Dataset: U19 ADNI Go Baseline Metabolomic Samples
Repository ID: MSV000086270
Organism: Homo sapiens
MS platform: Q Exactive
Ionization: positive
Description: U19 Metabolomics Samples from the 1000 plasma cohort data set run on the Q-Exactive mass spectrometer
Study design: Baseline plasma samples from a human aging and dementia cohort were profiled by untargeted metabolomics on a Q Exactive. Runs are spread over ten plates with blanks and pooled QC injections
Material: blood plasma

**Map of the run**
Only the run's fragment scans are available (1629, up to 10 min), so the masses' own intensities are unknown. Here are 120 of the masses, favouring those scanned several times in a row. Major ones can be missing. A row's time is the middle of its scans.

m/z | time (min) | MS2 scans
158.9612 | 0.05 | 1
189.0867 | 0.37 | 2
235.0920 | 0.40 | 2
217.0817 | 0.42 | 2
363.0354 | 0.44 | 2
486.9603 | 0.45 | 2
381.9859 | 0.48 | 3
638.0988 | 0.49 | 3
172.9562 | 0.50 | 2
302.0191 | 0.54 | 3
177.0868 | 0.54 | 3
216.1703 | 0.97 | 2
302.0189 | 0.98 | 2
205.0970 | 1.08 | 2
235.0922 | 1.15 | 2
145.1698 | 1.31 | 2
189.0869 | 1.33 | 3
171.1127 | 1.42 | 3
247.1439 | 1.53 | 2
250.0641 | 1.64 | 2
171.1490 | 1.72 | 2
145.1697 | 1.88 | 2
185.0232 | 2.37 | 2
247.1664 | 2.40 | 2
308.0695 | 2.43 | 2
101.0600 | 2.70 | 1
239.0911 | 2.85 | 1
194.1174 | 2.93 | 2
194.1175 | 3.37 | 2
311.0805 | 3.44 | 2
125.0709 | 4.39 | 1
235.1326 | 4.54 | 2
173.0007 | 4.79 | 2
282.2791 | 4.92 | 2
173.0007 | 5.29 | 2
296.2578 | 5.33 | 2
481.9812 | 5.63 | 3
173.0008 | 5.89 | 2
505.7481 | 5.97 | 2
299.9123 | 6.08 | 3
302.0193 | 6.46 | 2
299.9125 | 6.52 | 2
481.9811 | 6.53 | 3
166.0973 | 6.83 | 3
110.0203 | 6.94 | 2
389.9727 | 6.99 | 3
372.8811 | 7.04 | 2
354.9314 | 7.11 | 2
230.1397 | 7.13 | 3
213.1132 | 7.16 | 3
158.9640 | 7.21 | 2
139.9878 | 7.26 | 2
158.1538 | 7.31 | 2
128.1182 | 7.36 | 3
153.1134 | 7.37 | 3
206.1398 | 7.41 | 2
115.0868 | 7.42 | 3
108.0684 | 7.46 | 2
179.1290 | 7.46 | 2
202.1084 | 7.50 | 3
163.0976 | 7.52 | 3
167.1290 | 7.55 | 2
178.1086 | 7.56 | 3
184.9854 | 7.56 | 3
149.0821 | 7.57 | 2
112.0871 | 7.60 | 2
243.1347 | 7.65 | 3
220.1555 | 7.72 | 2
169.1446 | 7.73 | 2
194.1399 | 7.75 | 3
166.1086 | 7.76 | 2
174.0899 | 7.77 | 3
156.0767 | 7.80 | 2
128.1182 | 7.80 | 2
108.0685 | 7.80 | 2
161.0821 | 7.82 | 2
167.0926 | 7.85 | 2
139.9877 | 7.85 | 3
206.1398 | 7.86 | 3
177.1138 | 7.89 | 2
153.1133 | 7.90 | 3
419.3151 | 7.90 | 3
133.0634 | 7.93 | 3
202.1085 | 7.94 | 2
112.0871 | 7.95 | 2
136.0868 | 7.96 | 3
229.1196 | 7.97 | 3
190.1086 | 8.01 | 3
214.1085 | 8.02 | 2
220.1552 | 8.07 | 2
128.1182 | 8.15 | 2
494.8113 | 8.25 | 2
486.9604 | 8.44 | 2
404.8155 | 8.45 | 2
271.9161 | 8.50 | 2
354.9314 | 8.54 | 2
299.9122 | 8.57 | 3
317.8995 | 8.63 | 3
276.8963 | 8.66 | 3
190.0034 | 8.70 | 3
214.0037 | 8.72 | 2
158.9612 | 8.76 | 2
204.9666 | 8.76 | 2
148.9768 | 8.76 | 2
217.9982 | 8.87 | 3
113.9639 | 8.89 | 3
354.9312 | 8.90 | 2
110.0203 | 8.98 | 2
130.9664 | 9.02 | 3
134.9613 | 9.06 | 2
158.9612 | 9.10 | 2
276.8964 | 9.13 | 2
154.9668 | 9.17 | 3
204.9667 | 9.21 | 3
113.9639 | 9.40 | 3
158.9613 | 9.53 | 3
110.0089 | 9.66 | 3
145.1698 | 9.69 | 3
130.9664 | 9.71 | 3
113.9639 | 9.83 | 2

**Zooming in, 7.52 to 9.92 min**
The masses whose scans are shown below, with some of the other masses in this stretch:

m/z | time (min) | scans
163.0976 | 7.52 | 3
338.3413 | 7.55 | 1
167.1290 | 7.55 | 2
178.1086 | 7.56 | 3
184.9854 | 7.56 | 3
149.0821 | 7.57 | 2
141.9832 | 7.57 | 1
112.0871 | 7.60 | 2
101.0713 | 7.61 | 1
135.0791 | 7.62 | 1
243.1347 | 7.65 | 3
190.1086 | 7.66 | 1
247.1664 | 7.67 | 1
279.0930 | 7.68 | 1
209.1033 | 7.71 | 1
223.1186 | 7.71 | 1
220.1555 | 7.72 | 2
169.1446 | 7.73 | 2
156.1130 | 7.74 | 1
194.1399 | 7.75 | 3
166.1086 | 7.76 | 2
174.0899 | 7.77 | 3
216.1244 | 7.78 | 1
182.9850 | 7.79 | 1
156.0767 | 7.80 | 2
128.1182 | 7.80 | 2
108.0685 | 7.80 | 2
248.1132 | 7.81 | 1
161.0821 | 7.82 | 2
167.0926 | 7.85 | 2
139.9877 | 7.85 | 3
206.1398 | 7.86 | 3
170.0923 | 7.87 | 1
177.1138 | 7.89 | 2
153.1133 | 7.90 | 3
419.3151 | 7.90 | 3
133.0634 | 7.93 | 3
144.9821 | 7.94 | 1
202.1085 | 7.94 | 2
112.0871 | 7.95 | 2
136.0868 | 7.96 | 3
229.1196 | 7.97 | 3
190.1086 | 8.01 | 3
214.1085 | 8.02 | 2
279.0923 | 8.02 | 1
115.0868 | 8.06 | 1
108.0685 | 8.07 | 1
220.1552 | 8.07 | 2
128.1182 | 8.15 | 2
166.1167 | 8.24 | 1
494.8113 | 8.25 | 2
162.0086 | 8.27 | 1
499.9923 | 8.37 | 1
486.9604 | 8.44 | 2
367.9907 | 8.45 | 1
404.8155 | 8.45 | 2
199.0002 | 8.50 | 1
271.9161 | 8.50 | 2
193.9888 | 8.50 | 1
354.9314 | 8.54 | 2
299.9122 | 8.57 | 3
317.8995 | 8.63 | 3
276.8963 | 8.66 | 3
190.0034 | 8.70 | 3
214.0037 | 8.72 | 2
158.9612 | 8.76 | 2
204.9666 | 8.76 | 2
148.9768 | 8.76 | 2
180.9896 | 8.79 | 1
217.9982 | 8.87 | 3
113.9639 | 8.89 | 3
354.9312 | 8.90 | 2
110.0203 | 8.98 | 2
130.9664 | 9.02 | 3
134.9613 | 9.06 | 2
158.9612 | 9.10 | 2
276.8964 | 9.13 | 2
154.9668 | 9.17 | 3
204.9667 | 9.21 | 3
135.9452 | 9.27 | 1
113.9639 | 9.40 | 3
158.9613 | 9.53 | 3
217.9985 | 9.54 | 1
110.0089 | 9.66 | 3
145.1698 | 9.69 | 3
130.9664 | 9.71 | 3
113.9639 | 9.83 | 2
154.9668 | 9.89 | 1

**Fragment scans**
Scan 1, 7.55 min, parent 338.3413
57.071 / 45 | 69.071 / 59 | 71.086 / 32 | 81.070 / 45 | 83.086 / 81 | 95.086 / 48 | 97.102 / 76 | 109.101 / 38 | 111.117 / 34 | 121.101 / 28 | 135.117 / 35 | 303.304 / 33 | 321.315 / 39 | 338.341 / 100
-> Likely formula C22H43NO ([M+H]+, ion C22H44NO+). (p = 0.95). Likely class: Fatty Acyls.
Annotated peaks: 57.071 = C4H9+; 69.071 = C5H9+; 71.086 = C5H11+; 81.070 = C6H9+; 83.086 = C6H11+; 95.086 = C7H11+; 97.102 = C7H13+; 109.101 = C8H13+; 111.117 = C8H15+; 121.101 = C9H13+; 135.117 = C10H15+; 303.304 = C22H39+ loss of H2O + NH3; 321.315 = C22H41O+ loss of NH3; 338.341 = C22H44NO+ (precursor)

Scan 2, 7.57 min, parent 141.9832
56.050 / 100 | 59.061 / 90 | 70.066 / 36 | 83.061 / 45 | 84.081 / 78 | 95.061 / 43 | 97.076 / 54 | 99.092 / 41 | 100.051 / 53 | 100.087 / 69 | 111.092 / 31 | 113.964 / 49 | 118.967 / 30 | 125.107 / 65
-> No confident match or formula.

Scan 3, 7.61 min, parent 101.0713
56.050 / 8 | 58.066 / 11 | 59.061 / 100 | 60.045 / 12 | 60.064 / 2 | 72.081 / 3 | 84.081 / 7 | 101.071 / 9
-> Likely formula C4H8N2O ([M+H]+, ion C4H9N2O+). (p = 0.82).
Annotated peaks: 56.050 = C3H6N+ loss of CH3NO; 58.066 = C3H8N+ loss of HNCO; 59.061 = C2H7N2+ loss of C2H2O; 60.045 = C2H6NO+ loss of C2H3N; 101.071 = C4H9N2O+ (precursor)

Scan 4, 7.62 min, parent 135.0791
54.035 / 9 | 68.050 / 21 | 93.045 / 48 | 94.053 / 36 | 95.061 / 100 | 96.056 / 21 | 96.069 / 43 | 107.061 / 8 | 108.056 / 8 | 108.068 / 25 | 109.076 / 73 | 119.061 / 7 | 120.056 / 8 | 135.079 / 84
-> Mass differences fit HCN to 108.068. Low-mass fragments fit 120.056 C6H6N3+, 119.061 C7H7N2+, 108.056 C5H6N3+, 107.061 C6H7N2+, 96.056 C4H6N3+, 95.061 C5H7N2+, 93.045 C5H5N2+.

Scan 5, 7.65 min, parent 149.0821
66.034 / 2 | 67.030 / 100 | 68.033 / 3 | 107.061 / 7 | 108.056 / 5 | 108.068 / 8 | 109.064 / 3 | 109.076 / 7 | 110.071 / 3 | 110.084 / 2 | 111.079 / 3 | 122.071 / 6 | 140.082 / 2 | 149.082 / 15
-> Likely formula C7H8N4 ([M+H]+, ion C7H9N4+). (p = 0.80).
Annotated peaks: 67.030 = C3H3N2+ loss of C4H6N2; 107.061 = C6H7N2+ loss of CH2N2; 108.056 = C5H6N3+ loss of C2H3N; 109.076 = C6H9N2+ loss of CN2; 122.071 = C6H8N3+ loss of HCN; 149.082 = C7H9N4+ (precursor)
Candidates for C7H8N4 [M+H]+, with the chance of each: (2,6-dimethylpyrimidin-4-yl)cyanamide, Cc1cc(NC#N)nc(C)n1, p=0.23; (4,6-Dimethylpyrimidin-2-yl)cyanamide, Cc1cc(C)nc(NC#N)n1, p=0.14; 5,7-dimethyl-[1,2,4]triazolo[1,5-a]pyrimidine, Cc1cc(C)n2ncnc2n1, p=0.10; other, p=0.53

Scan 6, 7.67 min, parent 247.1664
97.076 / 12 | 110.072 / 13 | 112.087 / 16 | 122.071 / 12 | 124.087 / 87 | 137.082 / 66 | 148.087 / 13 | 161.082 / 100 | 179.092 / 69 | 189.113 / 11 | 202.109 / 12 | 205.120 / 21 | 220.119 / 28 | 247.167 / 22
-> Best ion formula, uncertain: C12H19N6+. This ion alone may not settle the call. (p = 0.86).
Annotated peaks: 97.076 = C5H9N2+; 110.072 = C5H8N3+; 112.087 = C5H10N3+; 122.071 = C6H8N3+; 124.087 = C6H10N3+; 137.082 = C6H9N4+; 148.087 = C8H10N3+ loss of C4H9N3; 161.082 = C8H9N4+ loss of C4H10N2; 189.113 = C10H13N4+ loss of C2H6N2; 202.109 = C10H12N5+ loss of C2H7N; 205.120 = C9H13N6+ loss of C3H6; 247.167 = C12H19N6+ (precursor)

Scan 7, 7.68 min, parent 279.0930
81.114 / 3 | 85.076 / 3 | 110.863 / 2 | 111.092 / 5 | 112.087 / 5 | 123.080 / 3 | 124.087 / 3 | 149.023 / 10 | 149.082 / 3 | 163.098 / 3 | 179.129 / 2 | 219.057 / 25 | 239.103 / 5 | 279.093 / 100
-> Composition C18H16OP+; not identified further. This scan alone may not settle the call.

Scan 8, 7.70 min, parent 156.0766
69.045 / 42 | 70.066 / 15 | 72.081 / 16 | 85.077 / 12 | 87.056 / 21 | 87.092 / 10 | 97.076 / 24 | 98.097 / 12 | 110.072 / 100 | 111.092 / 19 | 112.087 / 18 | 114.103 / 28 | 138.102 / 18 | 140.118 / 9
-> Tentatively histidine, NC(Cc1c[nH]cn1)C(=O)O (C6H9N3O2, [M+H]+). (p = 0.63).
Annotated peaks: 69.045 = C3H5N2+ loss of C3H5NO2; 70.066 = C4H8N+ loss of C2H2N2O2; 72.081 = C4H10N+ loss of C2N2O2; 85.077 = C4H9N2+ loss of C2HNO2; 87.056 = C3H7N2O+ loss of C3H3NO; 97.076 = C5H9N2+ loss of CHNO2; 110.072 = C5H8N3+ loss of CH2O2; 112.087 = C5H10N3+ loss of CO2
Candidates for C6H9N3O2 [M+H]+, with the chance of each: histidine, NC(Cc1c[nH]cn1)C(=O)O, p=0.63; other, p=0.37

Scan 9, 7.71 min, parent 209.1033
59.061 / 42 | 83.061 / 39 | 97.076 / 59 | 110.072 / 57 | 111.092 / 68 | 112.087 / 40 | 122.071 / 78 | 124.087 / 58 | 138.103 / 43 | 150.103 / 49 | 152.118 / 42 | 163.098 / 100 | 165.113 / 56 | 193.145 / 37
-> Best ion formula, uncertain: C9H13N4O2+. (p = 0.78).
Annotated peaks: 59.061 = C2H7N2+; 83.061 = C4H7N2+; 97.076 = C5H9N2+; 110.072 = C5H8N3+ loss of C4H5NO2; 111.092 = C6H11N2+ loss of C3H2N2O2; 112.087 = C5H10N3+ loss of C4H3NO2; 122.071 = C6H8N3+ loss of C3H5NO2; 124.087 = C6H10N3+ loss of C3H3NO2; 138.103 = C7H12N3+ loss of C2HNO2; 150.103 = C8H12N3+ loss of CHNO2; 163.098 = C8H11N4+ loss of CH2O2; 165.113 = C8H13N4+ loss of CO2

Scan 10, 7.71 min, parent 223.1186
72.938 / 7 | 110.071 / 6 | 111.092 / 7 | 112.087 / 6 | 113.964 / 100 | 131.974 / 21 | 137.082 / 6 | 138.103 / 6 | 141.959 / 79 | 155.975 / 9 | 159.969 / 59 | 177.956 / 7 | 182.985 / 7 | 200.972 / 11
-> Low-mass fragments fit 138.103 C7H12N3+, 137.082 C6H9N4+, 112.087 C5H10N3+, 111.092 C6H11N2+, 110.071 C5H8N3+.

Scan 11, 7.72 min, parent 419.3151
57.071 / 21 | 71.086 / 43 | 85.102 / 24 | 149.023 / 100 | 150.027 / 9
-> Low-mass fragments fit 149.023 C8H5O3+, 85.102 C6H13+. Possible markers: 149.023 (phthalate).

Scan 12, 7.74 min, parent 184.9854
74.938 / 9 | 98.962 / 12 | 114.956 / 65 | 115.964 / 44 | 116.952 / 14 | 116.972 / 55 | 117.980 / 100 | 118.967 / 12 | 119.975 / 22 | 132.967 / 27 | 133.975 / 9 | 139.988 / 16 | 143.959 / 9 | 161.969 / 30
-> Reads as inorganic or metal-containing ion. This scan alone may not settle the call. (p = 0.78)

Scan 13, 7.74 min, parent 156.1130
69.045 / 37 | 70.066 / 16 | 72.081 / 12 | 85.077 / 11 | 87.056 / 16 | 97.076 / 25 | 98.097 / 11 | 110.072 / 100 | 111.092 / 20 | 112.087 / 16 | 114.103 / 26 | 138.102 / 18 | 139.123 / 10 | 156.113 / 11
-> Likely formula C7H13N3O ([M+H]+, ion C7H14N3O+). (p = 0.85).
Annotated peaks: 69.045 = C3H5N2+ loss of C4H9NO; 70.066 = C4H8N+ loss of C3H6N2O; 72.081 = C4H10N+ loss of C3H4N2O; 85.077 = C4H9N2+ loss of C3H5NO; 87.056 = C3H7N2O+ loss of C4H7N; 97.076 = C5H9N2+ loss of C2H5NO; 98.097 = C6H12N+ loss of CH2N2O; 110.072 = C5H8N3+ loss of C2H6O; 111.092 = C6H11N2+ loss of CH3NO; 112.087 = C5H10N3+ loss of C2H4O; 114.103 = C5H12N3+ loss of C2H2O; 138.102 = C7H12N3+ loss of H2O; 156.113 = C7H14N3O+ (precursor)

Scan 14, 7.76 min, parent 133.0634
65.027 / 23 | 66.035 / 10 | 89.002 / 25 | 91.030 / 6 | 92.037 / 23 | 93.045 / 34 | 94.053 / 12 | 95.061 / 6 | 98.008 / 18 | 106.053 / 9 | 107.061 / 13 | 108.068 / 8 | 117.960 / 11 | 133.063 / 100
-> Mass differences fit HCN to 106.053. Low-mass fragments fit 95.061 C5H7N2+, 93.045 C5H5N2+, 91.030 C5H3N2+.

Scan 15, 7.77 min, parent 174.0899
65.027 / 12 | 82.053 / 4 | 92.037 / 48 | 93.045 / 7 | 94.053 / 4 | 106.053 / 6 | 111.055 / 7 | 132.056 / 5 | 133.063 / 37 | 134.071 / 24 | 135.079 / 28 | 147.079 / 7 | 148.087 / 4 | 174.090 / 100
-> Mass differences fit HCN to 147.079. Low-mass fragments fit 134.071 C7H8N3+, 132.056 C7H6N3+.

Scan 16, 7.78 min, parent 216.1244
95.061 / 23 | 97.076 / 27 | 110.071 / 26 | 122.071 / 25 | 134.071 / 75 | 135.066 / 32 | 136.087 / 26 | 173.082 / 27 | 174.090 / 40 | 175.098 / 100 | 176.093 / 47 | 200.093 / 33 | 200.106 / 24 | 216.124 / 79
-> Composition C11H14N5+; not identified further. This scan alone may not settle the call. (p = 0.94).
Annotated peaks: 95.061 = C5H7N2+; 97.076 = C5H9N2+; 110.071 = C5H8N3+; 122.071 = C6H8N3+ loss of C5H6N2; 134.071 = C7H8N3+ loss of C4H6N2; 135.066 = C6H7N4+ loss of C5H7N; 136.087 = C7H10N3+ loss of C4H4N2; 173.082 = C9H9N4+ loss of C2H5N; 174.090 = C9H10N4+•; 175.098 = C9H11N4+ loss of C2H3N; 176.093 = C8H10N5+ loss of C3H4; 200.093 = C10H10N5+ loss of CH4; 200.106 = C11H12N4+•; 216.124 = C11H14N5+ (precursor)

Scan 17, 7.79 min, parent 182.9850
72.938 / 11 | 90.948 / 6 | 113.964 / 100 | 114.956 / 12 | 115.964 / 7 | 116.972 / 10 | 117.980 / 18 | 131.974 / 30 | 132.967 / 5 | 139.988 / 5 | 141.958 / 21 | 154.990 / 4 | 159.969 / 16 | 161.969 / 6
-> Reads as inorganic or metal-containing ion. (p = 0.80)

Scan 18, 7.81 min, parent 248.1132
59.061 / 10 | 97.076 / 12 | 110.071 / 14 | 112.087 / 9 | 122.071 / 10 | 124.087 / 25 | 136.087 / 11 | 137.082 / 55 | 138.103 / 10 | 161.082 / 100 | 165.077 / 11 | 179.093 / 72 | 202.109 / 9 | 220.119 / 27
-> Mass differences fit CO to 220.119. Low-mass fragments fit 165.077 C7H9N4O+, 161.082 C8H9N4+, 138.103 C7H12N3+, 137.082 C6H9N4+, 136.087 C7H10N3+, 124.087 C6H10N3+, 122.071 C6H8N3+, 112.087 C5H10N3+, 110.071 C5H8N3+, 97.076 C5H9N2+.

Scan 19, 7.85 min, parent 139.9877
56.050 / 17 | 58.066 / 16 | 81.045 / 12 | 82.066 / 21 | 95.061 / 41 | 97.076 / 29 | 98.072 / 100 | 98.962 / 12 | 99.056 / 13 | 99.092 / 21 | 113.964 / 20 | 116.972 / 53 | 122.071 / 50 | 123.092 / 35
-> Unassigned.

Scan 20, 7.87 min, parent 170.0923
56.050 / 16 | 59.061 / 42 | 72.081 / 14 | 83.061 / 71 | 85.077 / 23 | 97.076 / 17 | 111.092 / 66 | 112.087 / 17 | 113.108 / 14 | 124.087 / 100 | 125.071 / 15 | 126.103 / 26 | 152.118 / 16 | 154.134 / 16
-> Likely formula C7H11N3O2 ([M+H]+, ion C7H12N3O2+). (p = 0.79).
Annotated peaks: 56.050 = C3H6N+; 59.061 = C2H7N2+; 72.081 = C4H10N+ loss of C3H2N2O2; 83.061 = C4H7N2+ loss of C3H5NO2; 85.077 = C4H9N2+ loss of C3H3NO2; 97.076 = C5H9N2+ loss of C2H3NO2; 111.092 = C6H11N2+ loss of CHNO2; 112.087 = C5H10N3+ loss of C2H2O2; 124.087 = C6H10N3+ loss of CH2O2; 125.071 = C6H9N2O+ loss of CH3NO; 126.103 = C6H12N3+ loss of CO2
Candidates, with the chance of each: 1-Methyl-L-histidine, Cn1cnc(CC(N)C(=O)O)c1 as [M+H]+, p=0.06; 3-methylhistidine, C[n+]1c[nH]cc1CC(N)C(=O)O as [M+H]+, p=0.06; 2-(1H-imidazol-5-ylmethylamino)propanoic acid, CC(NCc1cnc[nH]1)C(=O)O as [M+H]+, p=0.04; other, p=0.84

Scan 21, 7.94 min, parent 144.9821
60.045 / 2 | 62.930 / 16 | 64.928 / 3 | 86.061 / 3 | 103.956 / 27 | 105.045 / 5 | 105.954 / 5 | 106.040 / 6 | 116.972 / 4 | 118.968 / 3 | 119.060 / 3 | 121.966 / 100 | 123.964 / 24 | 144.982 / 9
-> Reads as inorganic or metal-containing ion. (p = 0.80)

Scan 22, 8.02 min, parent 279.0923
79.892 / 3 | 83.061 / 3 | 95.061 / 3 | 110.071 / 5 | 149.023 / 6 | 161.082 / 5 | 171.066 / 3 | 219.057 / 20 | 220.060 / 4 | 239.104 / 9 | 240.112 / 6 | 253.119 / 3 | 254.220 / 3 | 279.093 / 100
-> Low-mass fragments fit 171.066 C9H7N4+, 161.082 C8H9N4+, 110.071 C5H8N3+, 95.061 C5H7N2+. Possible markers: 110.071 (histidine immonium).

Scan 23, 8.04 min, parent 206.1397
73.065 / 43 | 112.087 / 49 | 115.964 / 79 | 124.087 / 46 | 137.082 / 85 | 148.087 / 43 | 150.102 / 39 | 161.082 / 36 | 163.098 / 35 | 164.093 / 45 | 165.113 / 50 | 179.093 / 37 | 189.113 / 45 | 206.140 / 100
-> Best ion formula, uncertain: C10H16N5+. (p = 0.68).
Annotated peaks: 112.087 = C5H10N3+ loss of C5H6N2; 124.087 = C6H10N3+ loss of C4H6N2; 137.082 = C6H9N4+ loss of C4H7N; 148.087 = C8H10N3+ loss of C2H6N2; 150.102 = C8H12N3+ loss of C2H4N2; 161.082 = C8H9N4+ loss of C2H7N; 163.098 = C8H11N4+ loss of C2H5N; 164.093 = C7H10N5+ loss of C3H6; 165.113 = C8H13N4+ loss of C2H3N; 189.113 = C10H13N4+ loss of NH3; 206.140 = C10H16N5+ (precursor)

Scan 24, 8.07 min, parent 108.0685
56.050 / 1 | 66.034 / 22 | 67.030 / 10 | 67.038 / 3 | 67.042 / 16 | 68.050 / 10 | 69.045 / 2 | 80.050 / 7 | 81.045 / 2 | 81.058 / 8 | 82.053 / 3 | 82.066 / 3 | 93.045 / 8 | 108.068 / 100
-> Mass differences fit HCN to 81.058. Low-mass fragments fit 93.045 C5H5N2+, 81.045 C4H5N2+, 80.050 C5H6N+.

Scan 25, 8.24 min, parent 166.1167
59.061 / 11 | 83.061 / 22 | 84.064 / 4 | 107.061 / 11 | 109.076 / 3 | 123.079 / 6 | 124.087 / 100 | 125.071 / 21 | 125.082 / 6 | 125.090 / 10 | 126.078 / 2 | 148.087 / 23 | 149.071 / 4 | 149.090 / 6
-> Composition C8H13N4+; not identified further. The selected precursor is its M+1 isotope peak. (p = 0.98)

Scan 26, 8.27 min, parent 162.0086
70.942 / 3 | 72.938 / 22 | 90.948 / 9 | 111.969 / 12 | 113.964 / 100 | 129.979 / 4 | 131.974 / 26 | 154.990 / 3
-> Reads as inorganic or metal-containing ion. (p = 0.65)

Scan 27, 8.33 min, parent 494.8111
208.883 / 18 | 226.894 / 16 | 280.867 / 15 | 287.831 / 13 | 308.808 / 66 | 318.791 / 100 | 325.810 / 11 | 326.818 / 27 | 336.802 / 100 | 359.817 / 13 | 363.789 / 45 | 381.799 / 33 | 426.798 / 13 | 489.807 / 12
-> Reads as inorganic or metal-containing ion. (p = 0.80)

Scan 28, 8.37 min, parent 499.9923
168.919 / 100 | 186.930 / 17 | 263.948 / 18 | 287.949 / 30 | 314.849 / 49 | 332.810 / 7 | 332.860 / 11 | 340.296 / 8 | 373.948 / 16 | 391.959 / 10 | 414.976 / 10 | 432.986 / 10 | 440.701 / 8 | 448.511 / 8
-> Reads as inorganic or metal-containing ion. (p = 0.65)

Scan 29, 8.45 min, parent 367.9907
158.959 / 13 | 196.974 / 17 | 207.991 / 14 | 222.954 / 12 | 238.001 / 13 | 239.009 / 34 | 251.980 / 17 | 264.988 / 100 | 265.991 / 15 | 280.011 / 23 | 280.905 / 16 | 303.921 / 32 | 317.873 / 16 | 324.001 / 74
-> Reads as inorganic or metal-containing ion. (p = 0.65)

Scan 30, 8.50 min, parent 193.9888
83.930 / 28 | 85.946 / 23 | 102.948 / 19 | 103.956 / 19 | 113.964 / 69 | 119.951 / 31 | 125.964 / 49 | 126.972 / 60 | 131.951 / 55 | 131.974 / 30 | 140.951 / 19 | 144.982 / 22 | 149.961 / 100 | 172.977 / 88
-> Reads as inorganic or metal-containing ion. (p = 0.80)

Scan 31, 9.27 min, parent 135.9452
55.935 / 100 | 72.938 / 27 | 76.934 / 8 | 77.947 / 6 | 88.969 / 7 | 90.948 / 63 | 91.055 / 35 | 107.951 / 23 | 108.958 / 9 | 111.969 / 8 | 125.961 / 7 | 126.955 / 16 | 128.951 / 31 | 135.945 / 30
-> Reads as inorganic or metal-containing ion. (p = 0.80)

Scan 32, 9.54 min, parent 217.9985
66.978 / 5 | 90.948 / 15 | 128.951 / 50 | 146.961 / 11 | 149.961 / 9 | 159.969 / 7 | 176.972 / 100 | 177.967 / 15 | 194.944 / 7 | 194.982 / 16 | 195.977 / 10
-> Reads as inorganic or metal-containing ion. (p = 0.80)

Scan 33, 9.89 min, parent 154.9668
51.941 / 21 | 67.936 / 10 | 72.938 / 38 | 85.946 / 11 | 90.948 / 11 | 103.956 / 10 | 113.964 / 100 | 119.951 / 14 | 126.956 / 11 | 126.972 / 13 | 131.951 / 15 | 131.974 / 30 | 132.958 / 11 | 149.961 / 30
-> Reads as inorganic or metal-containing ion. (p = 0.80)

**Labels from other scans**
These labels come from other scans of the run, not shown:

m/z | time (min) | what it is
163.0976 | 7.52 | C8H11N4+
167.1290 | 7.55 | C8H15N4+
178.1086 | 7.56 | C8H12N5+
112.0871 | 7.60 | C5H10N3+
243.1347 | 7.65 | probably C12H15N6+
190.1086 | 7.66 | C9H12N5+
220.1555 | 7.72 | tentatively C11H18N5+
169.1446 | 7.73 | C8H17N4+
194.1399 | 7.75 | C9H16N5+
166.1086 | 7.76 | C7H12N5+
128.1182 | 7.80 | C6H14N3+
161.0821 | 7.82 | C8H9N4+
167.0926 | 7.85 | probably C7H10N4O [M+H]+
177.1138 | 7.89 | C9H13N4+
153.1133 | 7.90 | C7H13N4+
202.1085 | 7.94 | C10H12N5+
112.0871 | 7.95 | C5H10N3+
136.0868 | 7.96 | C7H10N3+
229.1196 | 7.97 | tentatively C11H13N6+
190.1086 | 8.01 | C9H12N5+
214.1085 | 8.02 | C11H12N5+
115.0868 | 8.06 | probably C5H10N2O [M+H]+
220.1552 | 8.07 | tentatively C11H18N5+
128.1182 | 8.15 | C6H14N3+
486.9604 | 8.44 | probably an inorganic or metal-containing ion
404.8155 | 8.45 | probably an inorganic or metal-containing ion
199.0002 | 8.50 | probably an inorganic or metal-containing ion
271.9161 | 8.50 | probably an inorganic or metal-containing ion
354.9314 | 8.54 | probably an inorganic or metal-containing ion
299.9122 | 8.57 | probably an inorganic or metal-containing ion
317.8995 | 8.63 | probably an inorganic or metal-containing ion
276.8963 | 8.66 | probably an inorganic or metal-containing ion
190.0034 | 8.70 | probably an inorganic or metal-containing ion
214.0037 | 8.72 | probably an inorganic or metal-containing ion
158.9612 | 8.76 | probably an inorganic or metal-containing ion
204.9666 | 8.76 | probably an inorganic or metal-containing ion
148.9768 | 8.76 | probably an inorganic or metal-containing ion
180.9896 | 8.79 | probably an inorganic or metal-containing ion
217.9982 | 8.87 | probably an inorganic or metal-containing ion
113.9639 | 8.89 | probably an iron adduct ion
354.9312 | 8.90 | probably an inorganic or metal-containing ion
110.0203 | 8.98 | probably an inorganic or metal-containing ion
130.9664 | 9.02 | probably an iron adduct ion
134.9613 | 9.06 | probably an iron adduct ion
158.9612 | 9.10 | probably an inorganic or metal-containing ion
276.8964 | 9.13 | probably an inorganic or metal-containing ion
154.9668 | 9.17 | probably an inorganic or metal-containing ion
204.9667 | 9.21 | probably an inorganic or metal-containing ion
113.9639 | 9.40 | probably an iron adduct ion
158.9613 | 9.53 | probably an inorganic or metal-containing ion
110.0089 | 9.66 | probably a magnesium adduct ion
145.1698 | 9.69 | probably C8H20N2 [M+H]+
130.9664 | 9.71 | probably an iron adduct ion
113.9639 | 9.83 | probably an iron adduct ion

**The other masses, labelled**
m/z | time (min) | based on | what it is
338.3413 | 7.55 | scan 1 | probably C22H43NO [M+H]+
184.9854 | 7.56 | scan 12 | probably an inorganic or metal-containing ion
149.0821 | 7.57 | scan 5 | probably C7H8N4 [M+H]+
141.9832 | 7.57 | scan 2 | unknown
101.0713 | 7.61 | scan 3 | probably C4H8N2O [M+H]+
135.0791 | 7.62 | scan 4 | unknown
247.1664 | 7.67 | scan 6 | tentatively C12H19N6+
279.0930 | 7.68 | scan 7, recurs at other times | probably C18H16OP+ (perhaps background, or a peak's tail)
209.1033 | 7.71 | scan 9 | tentatively C9H13N4O2+
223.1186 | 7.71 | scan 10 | unknown
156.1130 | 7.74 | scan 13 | probably C7H13N3O [M+H]+
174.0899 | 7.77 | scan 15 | unknown
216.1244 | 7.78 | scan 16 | probably C11H14N5+
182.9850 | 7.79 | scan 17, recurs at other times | probably an inorganic or metal-containing ion (perhaps background, or a peak's tail)
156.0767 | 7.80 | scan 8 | tentatively histidine, C6H9N3O2 [M+H]+
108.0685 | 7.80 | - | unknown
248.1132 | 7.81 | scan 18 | unknown
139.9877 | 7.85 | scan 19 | unknown
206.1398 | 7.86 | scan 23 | tentatively C10H16N5+
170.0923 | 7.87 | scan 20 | probably C7H11N3O2 [M+H]+
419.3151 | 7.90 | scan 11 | unknown
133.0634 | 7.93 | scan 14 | unknown
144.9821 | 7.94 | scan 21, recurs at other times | probably an inorganic or metal-containing ion (perhaps background, or a peak's tail)
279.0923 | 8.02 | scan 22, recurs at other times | unknown (perhaps background, or a peak's tail)
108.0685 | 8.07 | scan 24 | unknown
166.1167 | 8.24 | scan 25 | perhaps an isotope peak of C8H13N4+
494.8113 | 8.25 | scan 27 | probably an inorganic or metal-containing ion
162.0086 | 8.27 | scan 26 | probably an inorganic or metal-containing ion
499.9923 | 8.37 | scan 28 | probably an inorganic or metal-containing ion
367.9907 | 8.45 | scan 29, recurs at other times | probably an inorganic or metal-containing ion (perhaps background, or a peak's tail)
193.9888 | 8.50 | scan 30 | probably an inorganic or metal-containing ion
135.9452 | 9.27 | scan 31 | probably an inorganic or metal-containing ion
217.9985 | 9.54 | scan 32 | probably an inorganic or metal-containing ion
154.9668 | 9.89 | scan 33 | probably an inorganic or metal-containing ion